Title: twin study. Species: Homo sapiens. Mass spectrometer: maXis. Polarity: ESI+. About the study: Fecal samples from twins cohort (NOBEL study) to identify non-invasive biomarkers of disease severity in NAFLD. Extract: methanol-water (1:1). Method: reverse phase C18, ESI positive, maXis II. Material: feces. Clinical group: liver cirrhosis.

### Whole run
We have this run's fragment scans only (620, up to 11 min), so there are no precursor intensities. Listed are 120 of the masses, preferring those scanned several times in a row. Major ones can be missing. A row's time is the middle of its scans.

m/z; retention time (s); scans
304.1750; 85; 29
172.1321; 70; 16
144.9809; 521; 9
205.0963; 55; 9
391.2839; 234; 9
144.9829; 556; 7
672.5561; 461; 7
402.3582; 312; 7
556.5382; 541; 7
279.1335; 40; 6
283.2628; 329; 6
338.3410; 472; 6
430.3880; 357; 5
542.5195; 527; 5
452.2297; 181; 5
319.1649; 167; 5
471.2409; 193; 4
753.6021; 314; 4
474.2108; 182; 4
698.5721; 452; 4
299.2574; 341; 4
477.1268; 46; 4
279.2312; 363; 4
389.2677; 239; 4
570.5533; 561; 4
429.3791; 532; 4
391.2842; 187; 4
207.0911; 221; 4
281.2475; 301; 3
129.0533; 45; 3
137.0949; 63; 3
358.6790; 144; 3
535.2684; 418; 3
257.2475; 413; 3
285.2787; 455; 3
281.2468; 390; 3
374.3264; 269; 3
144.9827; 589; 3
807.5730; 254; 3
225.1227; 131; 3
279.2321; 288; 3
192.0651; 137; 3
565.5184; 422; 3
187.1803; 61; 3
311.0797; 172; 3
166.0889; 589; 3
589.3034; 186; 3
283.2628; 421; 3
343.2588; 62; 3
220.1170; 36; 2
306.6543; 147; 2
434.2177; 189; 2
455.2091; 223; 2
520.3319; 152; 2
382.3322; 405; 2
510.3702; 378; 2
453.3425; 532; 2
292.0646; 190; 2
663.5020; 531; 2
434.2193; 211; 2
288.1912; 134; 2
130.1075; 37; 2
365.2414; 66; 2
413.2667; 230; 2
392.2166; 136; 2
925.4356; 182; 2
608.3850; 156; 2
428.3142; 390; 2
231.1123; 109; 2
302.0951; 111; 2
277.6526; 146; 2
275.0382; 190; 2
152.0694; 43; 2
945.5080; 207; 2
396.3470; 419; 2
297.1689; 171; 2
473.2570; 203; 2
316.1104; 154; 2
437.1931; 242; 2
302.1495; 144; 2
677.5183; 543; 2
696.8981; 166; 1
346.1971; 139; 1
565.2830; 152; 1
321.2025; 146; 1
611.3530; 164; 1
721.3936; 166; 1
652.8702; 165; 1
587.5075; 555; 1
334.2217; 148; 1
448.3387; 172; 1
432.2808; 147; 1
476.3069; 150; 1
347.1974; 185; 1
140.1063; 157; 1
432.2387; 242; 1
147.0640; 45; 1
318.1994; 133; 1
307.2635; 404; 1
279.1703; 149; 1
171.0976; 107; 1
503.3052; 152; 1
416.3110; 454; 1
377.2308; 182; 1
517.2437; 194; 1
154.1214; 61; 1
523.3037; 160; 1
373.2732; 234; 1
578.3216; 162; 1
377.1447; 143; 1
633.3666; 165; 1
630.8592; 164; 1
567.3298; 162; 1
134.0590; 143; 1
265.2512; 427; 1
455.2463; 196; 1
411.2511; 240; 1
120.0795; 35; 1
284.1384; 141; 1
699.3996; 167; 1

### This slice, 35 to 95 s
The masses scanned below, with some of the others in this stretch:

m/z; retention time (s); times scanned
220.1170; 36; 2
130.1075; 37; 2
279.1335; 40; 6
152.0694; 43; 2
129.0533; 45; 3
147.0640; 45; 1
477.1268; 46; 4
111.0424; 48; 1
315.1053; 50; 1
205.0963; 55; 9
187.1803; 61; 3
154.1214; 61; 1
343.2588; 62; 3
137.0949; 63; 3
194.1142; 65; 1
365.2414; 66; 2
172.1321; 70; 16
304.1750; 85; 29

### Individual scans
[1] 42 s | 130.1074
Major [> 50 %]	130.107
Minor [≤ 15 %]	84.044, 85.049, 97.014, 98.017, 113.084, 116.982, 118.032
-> Best ion formula, uncertain: C4H12N5+.

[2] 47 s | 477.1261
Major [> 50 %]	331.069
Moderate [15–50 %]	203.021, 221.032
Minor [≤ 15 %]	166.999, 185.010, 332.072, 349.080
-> Reads as metal adduct ion. Estimated probability 0.73.

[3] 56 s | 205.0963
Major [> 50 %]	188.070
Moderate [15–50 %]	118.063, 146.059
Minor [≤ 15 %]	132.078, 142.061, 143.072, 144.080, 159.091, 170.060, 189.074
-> Putatively Tryptophan (C11H12N2O2, [M+H]+): NC(Cc1c[nH]c2ccccc12)C(=O)O.
Assigned peaks: 188.070: C11H10NO2+ (NH3 lost); 170.060: C11H8NO+ (H2O + NH3 lost); 159.091: C10H11N2+ tryptophan immonium; 146.059: C9H8NO+ (C2H5NO lost); 144.080: C10H10N+ (CH3NO2 lost); 118.063: C8H8N+ (C3H5NO2 lost)

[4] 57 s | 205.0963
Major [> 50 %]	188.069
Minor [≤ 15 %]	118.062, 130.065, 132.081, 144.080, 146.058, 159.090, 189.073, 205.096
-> Tryptophan, C11H12N2O2, [M+H]+, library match (level 2). SMILES NC(Cc1c[nH]c2ccccc12)C(=O)O The isomer O=C(O)CNCc1c[nH]c2ccccc12 fits about as well.
Assigned peaks: 205.096: C11H13N2O2+ precursor; 188.069: C11H10NO2+ (NH3 lost); 159.090: C10H11N2+ (CH2O2 lost); 146.058: C9H8NO+ (C2H5NO lost); 144.080: C10H10N+ (CH3NO2 lost); 132.081: C9H10N+ (C2H3NO2 lost)

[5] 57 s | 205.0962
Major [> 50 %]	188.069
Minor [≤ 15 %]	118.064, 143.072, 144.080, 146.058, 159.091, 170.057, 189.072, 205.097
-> Putatively Tryptophan (C11H12N2O2, [M+H]+): NC(Cc1c[nH]c2ccccc12)C(=O)O Could also be O=C(O)CNCc1c[nH]c2ccccc12.
Assigned peaks: 205.097: C11H13N2O2+ precursor; 188.069: C11H10NO2+ (NH3 lost); 170.057: C11H8NO+ (H2O + NH3 lost); 159.091: C10H11N2+ (CH2O2 lost); 146.058: C9H8NO+ (C2H5NO lost); 144.080: C10H10N+ (CH3NO2 lost); 118.064: C8H8N+ (C3H5NO2 lost)

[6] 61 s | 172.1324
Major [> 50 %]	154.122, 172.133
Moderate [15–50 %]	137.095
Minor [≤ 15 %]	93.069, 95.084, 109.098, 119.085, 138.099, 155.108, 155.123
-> [M+H]+ of gabapentin (C9H17NO2); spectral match. NCC1(CC(=O)O)CCCCC1.
Assigned peaks: 172.133: C9H18NO2+ precursor; 154.122: C9H16NO+ (H2O lost); 137.095: C9H13O+ (H2O + NH3 lost); 119.085: C9H11+ (2 H2O + NH3 lost); 95.084: C7H11+ (C2H7NO2 lost); 93.069: C7H9+

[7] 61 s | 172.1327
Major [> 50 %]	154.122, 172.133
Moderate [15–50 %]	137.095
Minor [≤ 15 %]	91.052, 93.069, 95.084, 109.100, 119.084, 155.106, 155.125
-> Level 2: gabapentin | C9H17NO2 | [M+H]+ | NCC1(CC(=O)O)CCCCC1.
Assigned peaks: 172.133: C9H18NO2+ precursor; 155.106: C9H15O2+ (NH3 lost); 154.122: C9H16NO+ (H2O lost); 137.095: C9H13O+ (H2O + NH3 lost); 119.084: C9H11+ (2 H2O + NH3 lost); 109.100: C8H13+ (CH5NO2 lost); 95.084: C7H11+ (C2H7NO2 lost); 93.069: C7H9+; 91.052: C7H7+

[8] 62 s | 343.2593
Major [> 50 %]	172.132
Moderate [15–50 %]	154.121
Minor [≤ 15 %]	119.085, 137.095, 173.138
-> Composition C18H35N2O4+; not identified further. Estimated probability 1.00.
Assigned peaks: 172.132: C9H18NO2+; 154.121: C9H16NO+; 137.095: C9H13O+

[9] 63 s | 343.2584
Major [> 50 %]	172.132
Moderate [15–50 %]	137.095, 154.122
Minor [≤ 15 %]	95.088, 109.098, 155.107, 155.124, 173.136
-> Composition C18H35N2O4+; not identified further. Estimated probability 1.00. Class: Carboxylic acids and derivatives.
Assigned peaks: 172.132: C9H18NO2+; 154.122: C9H16NO+; 137.095: C9H13O+

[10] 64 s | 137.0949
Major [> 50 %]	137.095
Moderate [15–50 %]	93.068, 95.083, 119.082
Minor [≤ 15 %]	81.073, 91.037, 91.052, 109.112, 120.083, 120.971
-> Composition C9H13O+; not identified further. A better scan would help confirm this.

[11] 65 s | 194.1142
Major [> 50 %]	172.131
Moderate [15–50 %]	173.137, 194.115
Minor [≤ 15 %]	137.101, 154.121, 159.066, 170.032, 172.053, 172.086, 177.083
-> Composition C9H17NNaO2+; not identified further. This ion alone may not settle the call. Much of the strong signal is not assigned to this ion.

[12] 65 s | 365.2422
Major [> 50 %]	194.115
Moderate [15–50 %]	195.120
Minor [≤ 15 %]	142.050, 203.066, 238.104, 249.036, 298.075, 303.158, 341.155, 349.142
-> Appears at about the same time as scan 6, and the two masses fit one molecule, C9H17NO2, as [M+H]+ there and [2M+Na]+ here. The ion is then C18H34N2NaO4+.
Assigned peaks: 238.104: C10H17NNaO4+; 142.050: C6H8NO3+

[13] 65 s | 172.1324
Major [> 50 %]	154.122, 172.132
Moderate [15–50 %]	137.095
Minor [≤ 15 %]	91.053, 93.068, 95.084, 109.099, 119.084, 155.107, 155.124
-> Neutral formula C9H17NO2 ([M+H]+); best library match gabapentin, SMILES NCC1(CC(=O)O)CCCCC1.
Assigned peaks: 172.132: C9H18NO2+ precursor; 155.107: C9H15O2+ (NH3 lost); 154.122: C9H16NO+ (H2O lost); 137.095: C9H13O+ (H2O + NH3 lost); 119.084: C9H11+ (2 H2O + NH3 lost); 109.099: C8H13+ (CH5NO2 lost); 95.084: C7H11+ (C2H7NO2 lost); 93.068: C7H9+; 91.053: C7H7+

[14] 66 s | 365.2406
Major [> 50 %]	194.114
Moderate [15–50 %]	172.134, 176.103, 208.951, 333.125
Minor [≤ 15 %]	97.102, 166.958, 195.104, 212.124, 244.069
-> Elutes with scan 6, and together they fit one molecule, C9H17NO2, as [M+H]+ there and [2M+Na]+ here. Likely gabapentin, NCC1(CC(=O)O)CCCCC1 (C9H17NO2, [2M+Na]+). This ion alone may not settle the call. Estimated probability 0.82.
Assigned peaks: 212.124: C9H19NNaO3+; 176.103: C9H15NNaO+; 97.102: C7H13+

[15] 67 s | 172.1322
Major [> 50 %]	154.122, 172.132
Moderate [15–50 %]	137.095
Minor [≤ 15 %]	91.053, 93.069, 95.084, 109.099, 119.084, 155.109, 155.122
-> Level 2: gabapentin | C9H17NO2 | [M+H]+ | NCC1(CC(=O)O)CCCCC1.
Assigned peaks: 172.132: C9H18NO2+ precursor; 154.122: C9H16NO+ (H2O lost); 137.095: C9H13O+ (H2O + NH3 lost); 119.084: C9H11+ (2 H2O + NH3 lost); 109.099: C8H13+ (CH5NO2 lost); 95.084: C7H11+ (C2H7NO2 lost); 93.069: C7H9+; 91.053: C7H7+

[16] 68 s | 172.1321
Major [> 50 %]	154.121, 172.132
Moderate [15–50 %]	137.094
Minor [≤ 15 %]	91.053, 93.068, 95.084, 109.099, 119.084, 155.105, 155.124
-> [M+H]+, C9H17NO2, C1CCCC(CN)(CC(=O)O)C1, gabapentin [level 2].
Assigned peaks: 172.132: C9H18NO2+ precursor; 155.105: C9H15O2+ (NH3 lost); 154.121: C9H16NO+ (H2O lost); 137.094: C9H13O+ (H2O + NH3 lost); 119.084: C9H11+ (2 H2O + NH3 lost); 109.099: C8H13+ (CH5NO2 lost); 95.084: C7H11+ (C2H7NO2 lost); 93.068: C7H9+; 91.053: C7H7+

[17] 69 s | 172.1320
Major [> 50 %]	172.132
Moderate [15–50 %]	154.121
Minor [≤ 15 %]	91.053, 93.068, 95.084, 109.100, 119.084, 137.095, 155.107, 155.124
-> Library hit: gabapentin; C9H17NO2; [M+H]+; C1CCCCC1(CN)CC(=O)O.
Assigned peaks: 172.132: C9H18NO2+ precursor; 154.121: C9H16NO+ (H2O lost); 137.095: C9H13O+ (H2O + NH3 lost); 119.084: C9H11+ (2 H2O + NH3 lost); 109.100: C8H13+ (CH5NO2 lost); 95.084: C7H11+ (C2H7NO2 lost); 93.068: C7H9+; 91.053: C7H7+

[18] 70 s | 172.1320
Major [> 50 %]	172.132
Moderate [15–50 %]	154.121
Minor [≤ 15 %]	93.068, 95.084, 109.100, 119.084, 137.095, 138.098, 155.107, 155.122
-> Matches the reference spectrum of gabapentin. Formula C9H17NO2, ion [M+H]+, structure C1CCC(CN)(CC(=O)O)CC1.
Assigned peaks: 172.132: C9H18NO2+ precursor; 155.107: C9H15O2+ (NH3 lost); 154.121: C9H16NO+ (H2O lost); 137.095: C9H13O+ (H2O + NH3 lost); 119.084: C9H11+ (2 H2O + NH3 lost); 109.100: C8H13+ (CH5NO2 lost); 95.084: C7H11+ (C2H7NO2 lost); 93.068: C7H9+

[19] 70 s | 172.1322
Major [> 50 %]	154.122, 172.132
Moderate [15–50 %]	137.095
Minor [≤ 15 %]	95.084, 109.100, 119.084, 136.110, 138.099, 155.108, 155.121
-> C9H17NO2, seen as [M+H]+. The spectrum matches gabapentin, NCC1(CC(=O)O)CCCCC1 (MSI level 2).
Assigned peaks: 172.132: C9H18NO2+ precursor; 154.122: C9H16NO+ (H2O lost); 137.095: C9H13O+ (H2O + NH3 lost); 136.110: C9H14N+ (2 H2O lost); 119.084: C9H11+ (2 H2O + NH3 lost); 109.100: C8H13+ (CH5NO2 lost); 95.084: C7H11+ (C2H7NO2 lost)

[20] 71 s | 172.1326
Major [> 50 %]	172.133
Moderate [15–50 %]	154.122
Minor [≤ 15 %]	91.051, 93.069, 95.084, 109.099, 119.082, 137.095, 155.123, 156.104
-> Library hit: gabapentin; C9H17NO2; [M+H]+; NCC1(CC(=O)O)CCCCC1.
Assigned peaks: 172.133: C9H18NO2+ precursor; 154.122: C9H16NO+ (H2O lost); 137.095: C9H13O+ (H2O + NH3 lost); 109.099: C8H13+ (CH5NO2 lost); 95.084: C7H11+ (C2H7NO2 lost); 93.069: C7H9+

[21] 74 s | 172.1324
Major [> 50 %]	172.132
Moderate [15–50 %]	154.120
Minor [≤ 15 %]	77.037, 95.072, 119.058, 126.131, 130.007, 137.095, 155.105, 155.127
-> Ion C9H18NO2+, likely [M+H]+ of C9H17NO2; structure open. Estimated probability 0.92.
Candidates for C9H17NO2 [M+H]+, with the chance of each: gabapentin, NCC1(CC(=O)O)CCCCC1: 0.34; something else: 0.66
Assigned peaks: 172.132: C9H18NO2+ precursor; 155.105: C9H15O2+ (NH3 lost); 154.120: C9H16NO+ (H2O lost); 137.095: C9H13O+ (H2O + NH3 lost); 77.037: C6H5+

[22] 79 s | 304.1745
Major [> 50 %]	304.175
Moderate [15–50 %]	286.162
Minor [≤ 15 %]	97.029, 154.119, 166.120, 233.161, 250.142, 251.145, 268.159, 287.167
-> Ion C14H26NO6+, likely [M+H]+ of C14H25NO6; structure open. Estimated probability 0.92.
Candidates for C14H25NO6 [M+H]+, with the chance of each: O=C(O)CC1(CNCC2(O)OCC(O)C2O)CCCCC1 (in silico): 0.14; CC(C)CC1CC(=O)N(CC2(O)OCC(O)C(O)C2O)C1: 0.03; something else: 0.83
Assigned peaks: 304.175: C14H26NO6+ precursor; 286.162: C14H24NO5+ (H2O lost); 250.142: C14H20NO3+ (3 H2O lost); 166.120: C10H16NO+; 97.029: C5H5O2+

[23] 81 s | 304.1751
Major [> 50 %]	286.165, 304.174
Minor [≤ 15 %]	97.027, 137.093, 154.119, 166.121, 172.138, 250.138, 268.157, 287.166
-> Ion C14H26NO6+, likely [M+H]+ of C14H25NO6; structure open. Estimated probability 0.95.
Candidates for C14H25NO6 [M+H]+, with the chance of each: O=C(O)CC1(CNCC2(O)OCC(O)C2O)CCCCC1 (in silico): 0.14; CC(C)CC1CC(=O)N(CC2(O)OCC(O)C(O)C2O)C1: 0.03; something else: 0.83
Assigned peaks: 304.174: C14H26NO6+ precursor; 286.165: C14H24NO5+ (H2O lost); 166.121: C10H16NO+; 97.027: C5H5O2+

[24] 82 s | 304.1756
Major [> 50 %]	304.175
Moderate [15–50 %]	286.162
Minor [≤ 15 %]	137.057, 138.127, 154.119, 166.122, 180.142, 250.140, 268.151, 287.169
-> Ion C14H26NO6+, likely [M+H]+ of C14H25NO6; structure open. Estimated probability 0.93.
Candidates for C14H25NO6 [M+H]+, with the chance of each: O=C(O)CC1(CNCC2(O)OCC(O)C2O)CCCCC1 (in silico): 0.14; CC(C)CC1CC(=O)N(CC2(O)OCC(O)C(O)C2O)C1: 0.03; something else: 0.83
Assigned peaks: 304.175: C14H26NO6+ precursor; 286.162: C14H24NO5+ (H2O lost); 268.151: C14H22NO4+ (2 H2O lost); 166.122: C10H16NO+; 138.127: C9H16N+; 137.057: C8H9O2+

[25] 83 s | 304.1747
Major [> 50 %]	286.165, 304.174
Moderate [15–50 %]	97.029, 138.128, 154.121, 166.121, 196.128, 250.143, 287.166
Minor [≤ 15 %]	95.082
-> Ion C14H26NO6+, likely [M+H]+ of C14H25NO6; structure open. Estimated probability 0.94.
Candidates for C14H25NO6 [M+H]+, with the chance of each: O=C(O)CC1(CNCC2(O)OCC(O)C2O)CCCCC1 (in silico): 0.14; CC(C)CC1CC(=O)N(CC2(O)OCC(O)C(O)C2O)C1: 0.03; something else: 0.83
Assigned peaks: 304.174: C14H26NO6+ precursor; 286.165: C14H24NO5+ (H2O lost); 250.143: C14H20NO3+ (3 H2O lost); 166.121: C10H16NO+; 154.121: C9H16NO+; 138.128: C9H16N+; 97.029: C5H5O2+

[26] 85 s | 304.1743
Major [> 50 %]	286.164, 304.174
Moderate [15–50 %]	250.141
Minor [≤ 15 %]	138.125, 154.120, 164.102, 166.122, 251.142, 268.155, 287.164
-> Ion C14H26NO6+, likely [M+H]+ of C14H25NO6; structure open. Estimated probability 0.97.
Candidates for C14H25NO6 [M+H]+, with the chance of each: O=C(O)CC1(CNCC2(O)OCC(O)C2O)CCCCC1 (in silico): 0.14; CC(C)CC1CC(=O)N(CC2(O)OCC(O)C(O)C2O)C1: 0.03; something else: 0.83
Assigned peaks: 304.174: C14H26NO6+ precursor; 286.164: C14H24NO5+ (H2O lost); 268.155: C14H22NO4+ (2 H2O lost); 250.141: C14H20NO3+ (3 H2O lost); 166.122: C10H16NO+; 154.120: C9H16NO+

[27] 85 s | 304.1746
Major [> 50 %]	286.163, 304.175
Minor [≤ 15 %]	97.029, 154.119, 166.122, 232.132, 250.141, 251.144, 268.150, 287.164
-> Ion C14H26NO6+, likely [M+H]+ of C14H25NO6; structure open. Estimated probability 0.95.
Candidates for C14H25NO6 [M+H]+, with the chance of each: O=C(O)CC1(CNCC2(O)OCC(O)C2O)CCCCC1 (in silico): 0.14; CC(C)CC1CC(=O)N(CC2(O)OCC(O)C(O)C2O)C1: 0.03; something else: 0.83
Assigned peaks: 304.175: C14H26NO6+ precursor; 286.163: C14H24NO5+ (H2O lost); 268.150: C14H22NO4+ (2 H2O lost); 250.141: C14H20NO3+ (3 H2O lost); 232.132: C14H18NO2+; 166.122: C10H16NO+; 97.029: C5H5O2+

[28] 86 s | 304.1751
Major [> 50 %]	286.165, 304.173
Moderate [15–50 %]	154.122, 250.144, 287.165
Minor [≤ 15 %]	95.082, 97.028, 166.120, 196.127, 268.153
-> Ion C14H26NO6+, likely [M+H]+ of C14H25NO6; structure open. Estimated probability 0.97.
Candidates for C14H25NO6 [M+H]+, with the chance of each: O=C(O)CC1(CNCC2(O)OCC(O)C2O)CCCCC1 (in silico): 0.14; CC(C)CC1CC(=O)N(CC2(O)OCC(O)C(O)C2O)C1: 0.03; something else: 0.83
Assigned peaks: 304.173: C14H26NO6+ precursor; 286.165: C14H24NO5+ (H2O lost); 268.153: C14H22NO4+ (2 H2O lost); 250.144: C14H20NO3+ (3 H2O lost); 166.120: C10H16NO+; 154.122: C9H16NO+; 97.028: C5H5O2+

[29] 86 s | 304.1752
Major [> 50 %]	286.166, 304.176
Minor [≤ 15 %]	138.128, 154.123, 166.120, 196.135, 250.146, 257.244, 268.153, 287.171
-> Ion C14H26NO6+, likely [M+H]+ of C14H25NO6; structure open. Estimated probability 0.96.
Candidates for C14H25NO6 [M+H]+, with the chance of each: O=C(O)CC1(CNCC2(O)OCC(O)C2O)CCCCC1 (in silico): 0.14; CC(C)CC1CC(=O)N(CC2(O)OCC(O)C(O)C2O)C1: 0.03; something else: 0.83
Assigned peaks: 304.176: C14H26NO6+ precursor; 286.166: C14H24NO5+ (H2O lost); 268.153: C14H22NO4+ (2 H2O lost); 166.120: C10H16NO+; 154.123: C9H16NO+

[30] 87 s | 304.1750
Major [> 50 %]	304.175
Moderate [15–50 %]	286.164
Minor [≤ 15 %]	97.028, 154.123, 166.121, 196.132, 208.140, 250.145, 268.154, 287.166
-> Ion C14H26NO6+, likely [M+H]+ of C14H25NO6; structure open. Estimated probability 0.94.
Candidates for C14H25NO6 [M+H]+, with the chance of each: O=C(O)CC1(CNCC2(O)OCC(O)C2O)CCCCC1 (in silico): 0.14; CC(C)CC1CC(=O)N(CC2(O)OCC(O)C(O)C2O)C1: 0.03; something else: 0.83
Assigned peaks: 304.175: C14H26NO6+ precursor; 286.164: C14H24NO5+ (H2O lost); 268.154: C14H22NO4+ (2 H2O lost); 196.132: C11H18NO2+; 166.121: C10H16NO+; 154.123: C9H16NO+; 97.028: C5H5O2+

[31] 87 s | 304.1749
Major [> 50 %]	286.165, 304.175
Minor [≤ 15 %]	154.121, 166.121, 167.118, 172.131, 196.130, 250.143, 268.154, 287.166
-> Ion C14H26NO6+, likely [M+H]+ of C14H25NO6; structure open. Estimated probability 0.96.
Candidates for C14H25NO6 [M+H]+, with the chance of each: O=C(O)CC1(CNCC2(O)OCC(O)C2O)CCCCC1 (in silico): 0.14; CC(C)CC1CC(=O)N(CC2(O)OCC(O)C(O)C2O)C1: 0.03; something else: 0.83
Assigned peaks: 304.175: C14H26NO6+ precursor; 286.165: C14H24NO5+ (H2O lost); 268.154: C14H22NO4+ (2 H2O lost); 250.143: C14H20NO3+ (3 H2O lost); 196.130: C11H18NO2+; 166.121: C10H16NO+

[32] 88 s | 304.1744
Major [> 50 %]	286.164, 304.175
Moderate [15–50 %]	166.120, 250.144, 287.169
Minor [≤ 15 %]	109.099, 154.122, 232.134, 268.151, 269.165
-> Ion C14H26NO6+, likely [M+H]+ of C14H25NO6; structure open. Estimated probability 0.94.
Candidates for C14H25NO6 [M+H]+, with the chance of each: O=C(O)CC1(CNCC2(O)OCC(O)C2O)CCCCC1 (in silico): 0.14; CC(C)CC1CC(=O)N(CC2(O)OCC(O)C(O)C2O)C1: 0.03; something else: 0.83
Assigned peaks: 304.175: C14H26NO6+ precursor; 286.164: C14H24NO5+ (H2O lost); 268.151: C14H22NO4+ (2 H2O lost); 250.144: C14H20NO3+ (3 H2O lost); 232.134: C14H18NO2+; 166.120: C10H16NO+; 154.122: C9H16NO+; 109.099: C8H13+

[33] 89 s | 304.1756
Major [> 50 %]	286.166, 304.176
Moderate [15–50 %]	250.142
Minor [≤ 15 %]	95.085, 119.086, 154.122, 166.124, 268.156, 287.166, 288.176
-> Ion C14H26NO6+, likely [M+H]+ of C14H25NO6; structure open. Estimated probability 0.93.
Candidates for C14H25NO6 [M+H]+, with the chance of each: O=C(O)CC1(CNCC2(O)OCC(O)C2O)CCCCC1 (in silico): 0.14; CC(C)CC1CC(=O)N(CC2(O)OCC(O)C(O)C2O)C1: 0.03; something else: 0.83
Assigned peaks: 304.176: C14H26NO6+ precursor; 286.166: C14H24NO5+ (H2O lost); 250.142: C14H20NO3+ (3 H2O lost); 154.122: C9H16NO+; 119.086: C9H11+; 95.085: C7H11+

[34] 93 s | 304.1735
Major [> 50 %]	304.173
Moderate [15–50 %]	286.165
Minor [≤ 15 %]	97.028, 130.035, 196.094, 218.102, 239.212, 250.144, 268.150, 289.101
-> Best ion formula, uncertain: C14H26NO6+. A better scan would help confirm this. Estimated probability 0.66.
Candidates for C14H25NO6 [M+H]+, with the chance of each: CC(C)CC1CC(=O)N(CC2(O)OCC(O)C(O)C2O)C1: 0.19; something else: 0.81
Assigned peaks: 304.173: C14H26NO6+ precursor; 286.165: C14H24NO5+ (H2O lost); 268.150: C14H22NO4+ (2 H2O lost); 250.144: C14H20NO3+ (3 H2O lost); 218.102: C9H16NO5+ (C5H10O lost); 97.028: C5H5O2+

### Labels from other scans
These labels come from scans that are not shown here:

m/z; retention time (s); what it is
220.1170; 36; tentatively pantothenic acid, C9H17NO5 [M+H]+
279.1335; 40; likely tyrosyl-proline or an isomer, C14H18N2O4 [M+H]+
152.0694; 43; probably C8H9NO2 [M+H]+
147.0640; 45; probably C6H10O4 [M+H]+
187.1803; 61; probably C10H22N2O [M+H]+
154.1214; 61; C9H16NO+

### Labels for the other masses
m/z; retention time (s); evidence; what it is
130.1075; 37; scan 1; tentatively C4H12N5+
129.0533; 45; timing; probably [M+H-H2O]+ of the molecule that gives 147.0640 (C6H10O4)
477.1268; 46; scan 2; probably a metal adduct ion
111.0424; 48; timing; probably [M+H-2H2O]+ of the molecule that gives 147.0640 (C6H10O4)
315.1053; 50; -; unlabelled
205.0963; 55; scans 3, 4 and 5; putatively Tryptophan, C11H12N2O2 [M+H]+
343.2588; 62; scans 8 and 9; C18H35N2O4+
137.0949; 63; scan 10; probably C9H13O+
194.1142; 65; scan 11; probably C9H17NNaO2+ (the spectrum may be mixed)
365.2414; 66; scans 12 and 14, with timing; probably [2M+Na]+ of the molecule that gives 172.1321 (putatively gabapentin)
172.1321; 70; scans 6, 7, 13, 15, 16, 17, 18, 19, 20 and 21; putatively gabapentin, C9H17NO2 [M+H]+
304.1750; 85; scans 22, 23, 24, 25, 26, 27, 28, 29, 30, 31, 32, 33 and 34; probably C14H25NO6 [M+H]+

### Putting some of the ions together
- At 45 s, 3 masses probably come from one molecule, C6H10O4: 147.0640 [M+H]+, 129.0533 [M+H-H2O]+ and 111.0424 [M+H-2H2O]+.
- At 70 s, 2 masses probably come from one molecule, putatively gabapentin (C9H17NO2): 172.1321 [M+H]+ and 365.2414 [2M+Na]+.